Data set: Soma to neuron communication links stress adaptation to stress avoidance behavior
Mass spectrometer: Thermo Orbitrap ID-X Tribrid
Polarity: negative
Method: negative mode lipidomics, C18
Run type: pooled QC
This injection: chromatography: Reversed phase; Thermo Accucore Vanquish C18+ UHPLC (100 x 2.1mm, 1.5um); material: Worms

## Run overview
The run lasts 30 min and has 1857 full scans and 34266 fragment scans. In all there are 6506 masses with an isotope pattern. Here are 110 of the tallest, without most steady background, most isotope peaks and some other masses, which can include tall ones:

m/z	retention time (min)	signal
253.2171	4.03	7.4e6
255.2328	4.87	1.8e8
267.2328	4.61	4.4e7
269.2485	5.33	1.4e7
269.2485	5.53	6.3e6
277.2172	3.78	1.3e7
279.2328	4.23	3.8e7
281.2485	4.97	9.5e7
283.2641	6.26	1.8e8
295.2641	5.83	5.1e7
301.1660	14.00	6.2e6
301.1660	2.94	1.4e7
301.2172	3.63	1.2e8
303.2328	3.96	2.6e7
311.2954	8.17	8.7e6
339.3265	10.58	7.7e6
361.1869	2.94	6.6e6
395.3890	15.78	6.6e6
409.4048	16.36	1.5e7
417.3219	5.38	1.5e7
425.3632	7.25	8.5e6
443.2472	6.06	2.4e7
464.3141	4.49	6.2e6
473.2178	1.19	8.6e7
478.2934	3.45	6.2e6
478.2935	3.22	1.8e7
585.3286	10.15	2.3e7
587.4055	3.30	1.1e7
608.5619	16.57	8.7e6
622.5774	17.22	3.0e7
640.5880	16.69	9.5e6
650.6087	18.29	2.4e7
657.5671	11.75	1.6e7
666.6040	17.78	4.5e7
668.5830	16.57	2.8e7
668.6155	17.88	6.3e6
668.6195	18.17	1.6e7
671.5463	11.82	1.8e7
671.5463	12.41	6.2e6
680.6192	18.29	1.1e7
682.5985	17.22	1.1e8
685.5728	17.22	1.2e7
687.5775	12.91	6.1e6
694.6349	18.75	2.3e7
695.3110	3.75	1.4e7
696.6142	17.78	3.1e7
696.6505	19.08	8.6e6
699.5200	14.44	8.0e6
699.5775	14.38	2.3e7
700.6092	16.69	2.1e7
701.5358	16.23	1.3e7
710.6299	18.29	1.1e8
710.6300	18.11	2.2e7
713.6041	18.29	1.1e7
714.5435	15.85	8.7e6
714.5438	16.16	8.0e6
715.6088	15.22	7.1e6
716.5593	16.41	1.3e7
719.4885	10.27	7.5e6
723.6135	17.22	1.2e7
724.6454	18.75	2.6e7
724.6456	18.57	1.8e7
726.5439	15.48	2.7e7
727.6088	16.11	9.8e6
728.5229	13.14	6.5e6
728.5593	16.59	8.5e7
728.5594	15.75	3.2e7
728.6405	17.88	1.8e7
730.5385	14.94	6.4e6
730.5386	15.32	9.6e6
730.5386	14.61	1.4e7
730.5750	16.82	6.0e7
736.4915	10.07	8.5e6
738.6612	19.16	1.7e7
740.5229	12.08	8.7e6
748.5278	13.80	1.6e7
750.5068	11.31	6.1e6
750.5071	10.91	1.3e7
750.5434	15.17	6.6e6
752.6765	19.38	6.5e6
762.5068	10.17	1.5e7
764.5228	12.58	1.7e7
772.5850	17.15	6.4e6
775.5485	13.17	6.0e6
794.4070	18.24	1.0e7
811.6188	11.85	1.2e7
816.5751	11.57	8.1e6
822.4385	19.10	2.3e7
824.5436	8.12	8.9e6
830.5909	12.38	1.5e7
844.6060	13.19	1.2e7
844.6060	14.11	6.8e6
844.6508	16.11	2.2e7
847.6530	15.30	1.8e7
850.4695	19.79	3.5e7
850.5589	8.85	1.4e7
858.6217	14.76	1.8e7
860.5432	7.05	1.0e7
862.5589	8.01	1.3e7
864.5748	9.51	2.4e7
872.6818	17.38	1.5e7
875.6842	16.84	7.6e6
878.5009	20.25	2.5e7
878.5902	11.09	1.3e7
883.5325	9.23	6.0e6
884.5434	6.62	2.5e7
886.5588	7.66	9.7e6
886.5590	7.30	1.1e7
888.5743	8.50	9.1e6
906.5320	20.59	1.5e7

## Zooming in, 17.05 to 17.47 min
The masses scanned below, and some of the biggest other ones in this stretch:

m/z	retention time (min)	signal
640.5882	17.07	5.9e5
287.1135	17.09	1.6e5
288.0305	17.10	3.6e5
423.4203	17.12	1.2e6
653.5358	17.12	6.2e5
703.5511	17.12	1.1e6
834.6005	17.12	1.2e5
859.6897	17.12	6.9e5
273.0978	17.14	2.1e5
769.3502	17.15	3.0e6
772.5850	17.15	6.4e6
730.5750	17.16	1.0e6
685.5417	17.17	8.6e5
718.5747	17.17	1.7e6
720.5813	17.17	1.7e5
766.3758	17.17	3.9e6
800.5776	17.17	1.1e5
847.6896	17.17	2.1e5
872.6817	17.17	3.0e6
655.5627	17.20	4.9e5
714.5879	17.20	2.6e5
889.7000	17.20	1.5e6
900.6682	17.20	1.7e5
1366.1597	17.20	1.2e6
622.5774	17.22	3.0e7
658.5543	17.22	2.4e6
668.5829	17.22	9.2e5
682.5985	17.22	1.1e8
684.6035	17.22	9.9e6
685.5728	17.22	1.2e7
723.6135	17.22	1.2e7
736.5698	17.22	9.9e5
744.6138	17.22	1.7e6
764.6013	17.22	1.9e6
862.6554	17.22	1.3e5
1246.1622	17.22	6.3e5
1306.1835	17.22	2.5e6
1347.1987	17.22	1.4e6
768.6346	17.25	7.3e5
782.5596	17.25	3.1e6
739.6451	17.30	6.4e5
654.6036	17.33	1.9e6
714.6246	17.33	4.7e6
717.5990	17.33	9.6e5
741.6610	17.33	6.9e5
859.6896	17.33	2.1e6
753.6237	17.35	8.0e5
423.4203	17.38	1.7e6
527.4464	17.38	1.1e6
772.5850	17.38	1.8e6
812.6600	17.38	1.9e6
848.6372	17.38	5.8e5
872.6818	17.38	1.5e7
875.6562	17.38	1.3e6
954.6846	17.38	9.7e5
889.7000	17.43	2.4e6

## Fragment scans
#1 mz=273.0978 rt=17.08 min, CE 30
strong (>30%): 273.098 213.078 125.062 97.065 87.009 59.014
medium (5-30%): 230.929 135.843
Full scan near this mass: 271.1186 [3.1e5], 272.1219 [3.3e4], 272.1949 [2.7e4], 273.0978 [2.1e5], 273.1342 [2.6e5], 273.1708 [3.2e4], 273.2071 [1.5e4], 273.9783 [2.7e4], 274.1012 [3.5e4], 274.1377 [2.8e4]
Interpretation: The ion is C12H17O7-. The spectrum may be mixed.

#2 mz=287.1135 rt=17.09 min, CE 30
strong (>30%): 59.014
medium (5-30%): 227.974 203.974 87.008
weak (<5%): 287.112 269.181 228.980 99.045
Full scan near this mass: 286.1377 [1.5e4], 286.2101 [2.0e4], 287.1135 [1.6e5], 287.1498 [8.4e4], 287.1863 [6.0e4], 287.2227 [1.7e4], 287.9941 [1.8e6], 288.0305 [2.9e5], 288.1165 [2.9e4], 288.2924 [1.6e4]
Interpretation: Tentative composition C13H19O7-. The spectrum may be mixed.
Assigned peaks:
287.112: C13H19O7- precursor
87.008: C3H3O3-
59.014: C2H3O2-

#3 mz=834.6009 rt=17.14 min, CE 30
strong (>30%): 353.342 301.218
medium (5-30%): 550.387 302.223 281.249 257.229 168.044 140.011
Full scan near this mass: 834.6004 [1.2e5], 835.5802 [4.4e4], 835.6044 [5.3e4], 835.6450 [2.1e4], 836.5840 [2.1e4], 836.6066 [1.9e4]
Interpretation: PE 20:5_23:0, C48H86NO8P, [M-H]-; phosphatidylethanolamine by its class-specific fragments. Chain lengths come from the fragments; sn-positions and double-bond positions are open.
Assigned peaks:
550.387: C28H57NO7P-
353.342: C23H45O2-
301.218: C20H29O2-
281.249: C18H33O2-
168.044: C4H11NO4P-
140.011: C2H7NO4P-

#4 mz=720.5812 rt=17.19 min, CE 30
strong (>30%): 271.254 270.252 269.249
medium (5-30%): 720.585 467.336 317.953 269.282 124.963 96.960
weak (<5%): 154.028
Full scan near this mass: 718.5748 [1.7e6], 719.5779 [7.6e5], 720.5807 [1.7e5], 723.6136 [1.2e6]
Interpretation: The ion is C40H81NO7P-. What was isolated is the M+2 isotope of that ion.

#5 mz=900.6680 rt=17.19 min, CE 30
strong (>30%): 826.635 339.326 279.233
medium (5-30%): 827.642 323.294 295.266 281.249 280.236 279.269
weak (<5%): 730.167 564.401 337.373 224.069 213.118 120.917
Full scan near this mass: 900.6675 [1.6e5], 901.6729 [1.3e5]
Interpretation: phosphatidylcholine; PC 40:2; C48H92NO8P; [M+CH3COO]-. Sum composition; the individual chains are not resolved.
Assigned peaks:
826.635: C47H89NO8P- (C3H6O2 lost)
339.326: C22H43O2-
281.249: C18H33O2-
279.269: C19H35O-
279.233: C18H31O2-
224.069: C7H15NO5P-

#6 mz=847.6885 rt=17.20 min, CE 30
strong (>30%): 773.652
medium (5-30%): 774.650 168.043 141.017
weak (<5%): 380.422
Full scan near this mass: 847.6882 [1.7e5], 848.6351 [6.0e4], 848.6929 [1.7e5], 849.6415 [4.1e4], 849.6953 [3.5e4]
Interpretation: Lipid SM 40:0;O2 (C45H93N2O6P, [M+CH3COO]-); chains and positions are not fixed.
Assigned peaks:
773.652: C44H90N2O6P- (C3H6O2 lost)
168.043: C4H11NO4P-

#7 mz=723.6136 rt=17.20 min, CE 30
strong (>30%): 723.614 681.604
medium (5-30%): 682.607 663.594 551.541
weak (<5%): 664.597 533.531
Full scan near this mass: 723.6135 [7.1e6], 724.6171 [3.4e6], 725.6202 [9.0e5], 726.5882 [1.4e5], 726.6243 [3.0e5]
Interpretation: The ion is C44H83O7-.
Assigned peaks:
723.614: C44H83O7- precursor
681.604: C42H81O6- (C2H2O lost)
663.594: C42H79O5- (C2H4O2 lost)
551.541: C36H71O3-

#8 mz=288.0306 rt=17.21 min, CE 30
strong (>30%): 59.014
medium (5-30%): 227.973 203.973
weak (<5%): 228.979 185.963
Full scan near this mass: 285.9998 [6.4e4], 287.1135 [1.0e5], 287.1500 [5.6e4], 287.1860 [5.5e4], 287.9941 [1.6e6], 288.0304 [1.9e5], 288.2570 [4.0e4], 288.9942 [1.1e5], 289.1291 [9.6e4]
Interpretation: Candidate ion formulas, none certain: C11H12Cl2N3O2-, score 0.74. If right, neutral C11H13Cl2N3O2, [M-H]-. Under C11H12Cl2N3O2-: assigned ions: 227.973 C8H4Cl2N3O-, 203.973 C6H4Cl2N3O-, 185.963 C6H2Cl2N3-, 59.014 C2H3O2-. The spectrum may be mixed.

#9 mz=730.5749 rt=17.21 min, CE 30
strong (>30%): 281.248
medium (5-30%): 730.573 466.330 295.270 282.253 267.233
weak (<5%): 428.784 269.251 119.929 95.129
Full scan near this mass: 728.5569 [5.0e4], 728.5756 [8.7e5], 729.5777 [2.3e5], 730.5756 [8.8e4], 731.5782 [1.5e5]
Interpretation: Unassigned.

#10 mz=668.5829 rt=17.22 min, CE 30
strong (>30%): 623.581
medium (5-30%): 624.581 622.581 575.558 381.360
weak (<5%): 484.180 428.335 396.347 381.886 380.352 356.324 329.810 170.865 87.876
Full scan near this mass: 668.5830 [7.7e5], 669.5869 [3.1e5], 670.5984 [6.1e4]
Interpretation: Likely inorganic or metal-containing ion.

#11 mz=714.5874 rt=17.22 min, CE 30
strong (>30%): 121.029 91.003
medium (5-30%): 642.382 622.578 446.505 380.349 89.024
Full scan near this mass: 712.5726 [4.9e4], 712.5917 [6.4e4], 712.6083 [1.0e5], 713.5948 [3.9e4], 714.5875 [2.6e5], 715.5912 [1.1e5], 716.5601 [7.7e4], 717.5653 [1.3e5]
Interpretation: The ion is C41H80NO8-. This ion alone may not settle the call.
Assigned peaks:
622.578: C39H76NO4- (C2H4O4 lost)
121.029: C7H5O2-
91.003: C2H3O4-
89.024: C3H5O3-

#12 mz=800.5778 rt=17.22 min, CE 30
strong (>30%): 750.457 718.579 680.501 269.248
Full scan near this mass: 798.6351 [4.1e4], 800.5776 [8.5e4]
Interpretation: Tentative composition C44H83NO9P-. This ion alone may not settle the call.
Assigned peaks:
680.501: C39H71NO6P-
269.248: C17H33O2-

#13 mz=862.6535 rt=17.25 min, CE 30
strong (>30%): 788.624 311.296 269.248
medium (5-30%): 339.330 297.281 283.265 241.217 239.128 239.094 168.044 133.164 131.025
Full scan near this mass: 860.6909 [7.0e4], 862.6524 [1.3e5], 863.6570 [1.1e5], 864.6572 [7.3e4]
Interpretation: C47H93NO10P-; most likely C45H90NO8P as [M+CH3COO]-. No structure assigned.
Assigned peaks:
311.296: C20H39O2-
297.281: C19H37O2-
283.265: C18H35O2-
269.248: C17H33O2-
241.217: C15H29O2-
239.128: C13H19O4-
168.044: C4H11NO4P-

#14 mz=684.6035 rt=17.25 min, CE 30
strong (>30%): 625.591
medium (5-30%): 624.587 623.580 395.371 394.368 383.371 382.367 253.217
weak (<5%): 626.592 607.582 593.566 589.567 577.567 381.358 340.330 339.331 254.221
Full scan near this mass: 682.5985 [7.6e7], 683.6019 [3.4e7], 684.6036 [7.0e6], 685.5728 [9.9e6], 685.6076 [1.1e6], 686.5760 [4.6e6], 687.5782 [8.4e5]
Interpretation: Candidate ion formulas, none certain: C43H78N3O3-, score 0.50. If right, neutral C43H79N3O3, [M-H]-. Under C43H78N3O3-: fragments: 394.368 C25H48NO2-, 253.217 C16H29O2-.

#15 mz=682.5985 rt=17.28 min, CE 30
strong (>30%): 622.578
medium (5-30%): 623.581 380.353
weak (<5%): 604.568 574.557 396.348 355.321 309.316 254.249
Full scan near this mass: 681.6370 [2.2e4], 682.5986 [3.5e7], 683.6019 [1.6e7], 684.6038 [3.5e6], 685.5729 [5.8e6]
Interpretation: The ion is C41H80NO6-.
Assigned peaks:
622.578: C39H76NO4- (C2H4O2 lost)
574.557: C38H72NO2-
380.353: C24H46NO2-

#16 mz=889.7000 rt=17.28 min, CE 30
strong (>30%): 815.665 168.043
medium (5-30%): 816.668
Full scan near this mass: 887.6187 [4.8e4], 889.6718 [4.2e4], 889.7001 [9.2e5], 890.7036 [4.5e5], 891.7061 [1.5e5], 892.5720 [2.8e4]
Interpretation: Lipid SM 42:1;O3 (C47H95N2O7P, [M+CH3COO]-); chains and positions are not fixed.
Assigned peaks:
815.665: C46H92N2O7P- (C3H6O2 lost)
168.043: C4H11NO4P-

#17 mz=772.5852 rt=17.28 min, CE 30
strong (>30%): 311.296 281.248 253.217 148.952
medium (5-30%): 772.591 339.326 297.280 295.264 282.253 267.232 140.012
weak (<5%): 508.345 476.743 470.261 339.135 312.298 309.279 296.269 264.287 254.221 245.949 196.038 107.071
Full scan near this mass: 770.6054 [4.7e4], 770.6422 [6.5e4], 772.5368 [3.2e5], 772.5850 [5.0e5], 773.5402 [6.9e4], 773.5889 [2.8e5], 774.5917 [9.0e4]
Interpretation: Fragments are those of a phosphatidylethanolamine. Mass fits PE 38:1, C43H84NO8P, as [M-H]-. Sum composition; the individual chains are not resolved.
Assigned peaks:
772.591: C43H83NO8P- precursor
339.326: C22H43O2-
311.296: C20H39O2-
297.280: C19H37O2-
295.264: C19H35O2-
281.248: C18H33O2-
267.232: C17H31O2-
253.217: C16H29O2-
196.038: C5H11NO5P-
148.952: C2NO5P-•
140.012: C2H7NO4P-

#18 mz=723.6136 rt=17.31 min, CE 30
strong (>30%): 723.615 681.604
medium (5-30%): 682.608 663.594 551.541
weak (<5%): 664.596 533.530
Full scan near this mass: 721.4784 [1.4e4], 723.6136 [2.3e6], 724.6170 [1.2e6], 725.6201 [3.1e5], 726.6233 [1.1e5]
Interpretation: The ion is C44H83O7-.
Assigned peaks:
723.615: C44H83O7- precursor
681.604: C42H81O6- (C2H2O lost)
663.594: C42H79O5- (C2H4O2 lost)
551.541: C36H71O3-

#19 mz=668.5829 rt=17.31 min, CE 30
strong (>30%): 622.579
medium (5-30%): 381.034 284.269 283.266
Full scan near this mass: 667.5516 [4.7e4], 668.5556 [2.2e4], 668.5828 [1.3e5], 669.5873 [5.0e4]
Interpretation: Elutes with scan 11, and together they fit one molecule, C40H79NO6, as [M+HCOO]- there and [M-H]- here. That would make the ion C40H78NO6-.
Assigned peaks:
622.579: C39H76NO4- (CH2O2 lost)

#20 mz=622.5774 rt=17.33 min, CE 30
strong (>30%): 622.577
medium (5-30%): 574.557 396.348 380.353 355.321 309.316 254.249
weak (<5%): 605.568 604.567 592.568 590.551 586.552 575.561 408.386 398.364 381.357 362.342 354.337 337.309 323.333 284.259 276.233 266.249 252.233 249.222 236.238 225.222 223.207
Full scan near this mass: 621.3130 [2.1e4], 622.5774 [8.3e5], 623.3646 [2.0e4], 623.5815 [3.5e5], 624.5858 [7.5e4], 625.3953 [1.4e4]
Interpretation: Appears at about the same time as scan 15, and together they fit one molecule, C39H77NO4, as [M+CH3COO]- there and [M-H]- here. The ion is then C39H76NO4-.
Assigned peaks:
622.577: C39H76NO4- precursor
604.567: C39H74NO3- (H2O lost)
592.568: C38H74NO3- (CH2O lost)
590.551: C38H72NO3- (CH4O lost)
574.557: C38H72NO2- (CH4O2 lost)
398.364: C24H48NO3-
396.348: C24H46NO3-
380.353: C24H46NO2-
362.342: C24H44NO-
355.321: C22H43O3-
354.337: C22H44NO2-
323.333: C22H43O-
309.316: C21H41O-
284.259: C17H34NO2-
276.233: C18H30NO-
266.249: C17H32NO-
254.249: C16H32NO-
252.233: C16H30NO-
249.222: C17H29O-
236.238: C16H30N-
225.222: C15H29O-
223.207: C15H27O-

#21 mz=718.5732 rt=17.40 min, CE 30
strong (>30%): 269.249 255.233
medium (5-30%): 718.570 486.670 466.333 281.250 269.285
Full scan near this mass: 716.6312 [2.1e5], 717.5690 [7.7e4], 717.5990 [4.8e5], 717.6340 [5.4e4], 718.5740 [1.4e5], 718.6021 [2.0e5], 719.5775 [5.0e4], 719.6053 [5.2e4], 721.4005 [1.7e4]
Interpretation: Tentative composition C40H81NO7P-. The spectrum may be mixed.
Assigned peaks:
718.570: C40H81NO7P- precursor
269.285: C18H37O-
269.249: C17H33O2-
255.233: C16H31O2-

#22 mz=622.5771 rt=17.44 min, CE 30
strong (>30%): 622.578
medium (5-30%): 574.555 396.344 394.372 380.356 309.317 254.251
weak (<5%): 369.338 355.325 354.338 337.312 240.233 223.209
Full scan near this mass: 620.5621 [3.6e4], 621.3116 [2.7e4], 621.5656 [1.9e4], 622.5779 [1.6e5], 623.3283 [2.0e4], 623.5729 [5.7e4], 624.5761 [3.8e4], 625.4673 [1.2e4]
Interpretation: Comes out with scan 15, and the two masses fit one molecule, C39H77NO4, as [M+CH3COO]- there and [M-H]- here. The ion is then C39H76NO4-.

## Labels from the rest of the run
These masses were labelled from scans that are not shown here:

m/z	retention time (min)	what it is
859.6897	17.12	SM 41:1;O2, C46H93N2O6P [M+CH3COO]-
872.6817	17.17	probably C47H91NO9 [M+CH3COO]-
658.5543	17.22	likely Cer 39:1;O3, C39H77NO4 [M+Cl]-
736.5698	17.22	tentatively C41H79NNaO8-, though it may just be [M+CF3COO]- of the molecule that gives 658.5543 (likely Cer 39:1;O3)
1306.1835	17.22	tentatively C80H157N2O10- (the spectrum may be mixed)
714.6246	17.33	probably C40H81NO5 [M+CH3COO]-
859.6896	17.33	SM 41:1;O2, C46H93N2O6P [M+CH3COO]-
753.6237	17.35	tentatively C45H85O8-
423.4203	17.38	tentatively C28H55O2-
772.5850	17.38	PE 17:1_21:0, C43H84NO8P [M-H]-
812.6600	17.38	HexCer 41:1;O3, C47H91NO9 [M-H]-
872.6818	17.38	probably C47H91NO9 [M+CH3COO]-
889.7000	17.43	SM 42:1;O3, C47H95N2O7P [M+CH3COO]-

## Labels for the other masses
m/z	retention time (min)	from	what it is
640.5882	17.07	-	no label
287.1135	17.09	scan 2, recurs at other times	tentatively C13H19O7- (the spectrum may be mixed) (perhaps background, or a peak's tail)
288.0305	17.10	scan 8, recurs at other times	no label (perhaps background, or a peak's tail)
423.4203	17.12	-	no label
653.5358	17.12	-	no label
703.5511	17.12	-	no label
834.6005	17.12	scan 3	PE 20:5_23:0, C48H86NO8P [M-H]-
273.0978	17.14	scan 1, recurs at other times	probably C12H17O7- (the spectrum may be mixed) (perhaps background, or a peak's tail)
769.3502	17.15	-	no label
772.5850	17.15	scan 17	PE 38:1, C43H84NO8P [M-H]-
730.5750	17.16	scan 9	no label
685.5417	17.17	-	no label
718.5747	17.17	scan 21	tentatively C40H81NO7P- (the spectrum may be mixed)
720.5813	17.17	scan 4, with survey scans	probably an isotope peak of 718.5747
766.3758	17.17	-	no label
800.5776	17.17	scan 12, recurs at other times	tentatively C44H83NO9P- (perhaps background, or a peak's tail)
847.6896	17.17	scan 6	SM 40:0;O2, C45H93N2O6P [M+CH3COO]-
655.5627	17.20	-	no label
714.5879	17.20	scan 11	probably C41H80NO8-
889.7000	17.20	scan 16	SM 42:1;O3, C47H95N2O7P [M+CH3COO]-
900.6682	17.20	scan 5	PC 40:2, C48H92NO8P [M+CH3COO]-
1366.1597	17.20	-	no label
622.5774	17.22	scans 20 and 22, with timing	probably [M-H]- of the molecule that gives 658.5543 (likely Cer 39:1;O3)
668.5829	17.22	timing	probably [M+HCOO]- of the molecule that gives 658.5543 (likely Cer 39:1;O3)
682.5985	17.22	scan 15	C41H80NO6-
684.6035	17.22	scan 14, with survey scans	probably an isotope peak of 682.5985
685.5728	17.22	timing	probably [M+NO3]- of the molecule that gives 658.5543 (likely Cer 39:1;O3)
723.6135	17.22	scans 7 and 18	C44H83O7-
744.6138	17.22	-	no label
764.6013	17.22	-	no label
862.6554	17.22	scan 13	probably C45H90NO8P [M+CH3COO]-
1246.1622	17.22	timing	probably [2M-H]- of the molecule that gives 658.5543 (likely Cer 39:1;O3)
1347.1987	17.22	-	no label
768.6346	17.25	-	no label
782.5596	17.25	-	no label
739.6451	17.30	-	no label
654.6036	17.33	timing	probably [M-H]- of the molecule that gives 714.6246 (C40H81NO5)
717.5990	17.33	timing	probably [M+NO3]- of the molecule that gives 714.6246 (C40H81NO5)
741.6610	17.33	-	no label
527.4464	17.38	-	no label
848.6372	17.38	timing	probably [M+Cl]- of the molecule that gives 812.6600 (HexCer 41:1;O3)
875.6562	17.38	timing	probably [M+NO3]- of the molecule that gives 812.6600 (HexCer 41:1;O3)
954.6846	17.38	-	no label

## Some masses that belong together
- At 17.22 min, 5 masses probably come from one molecule, likely Cer 39:1;O3 (C39H77NO4): 658.5543 [M+Cl]-, 622.5774 [M-H]-, 668.5829 [M+HCOO]-, 685.5728 [M+NO3]- and 1246.1622 [2M-H]-.
- At 17.33 min, 3 masses probably come from one molecule, C40H81NO5: 714.6246 [M+CH3COO]-, 654.6036 [M-H]- and 717.5990 [M+NO3]-.
- At 17.38 min, 3 masses probably come from one molecule, HexCer 41:1;O3 (C47H91NO9): 812.6600 [M-H]-, 848.6372 [M+Cl]- and 875.6562 [M+NO3]-.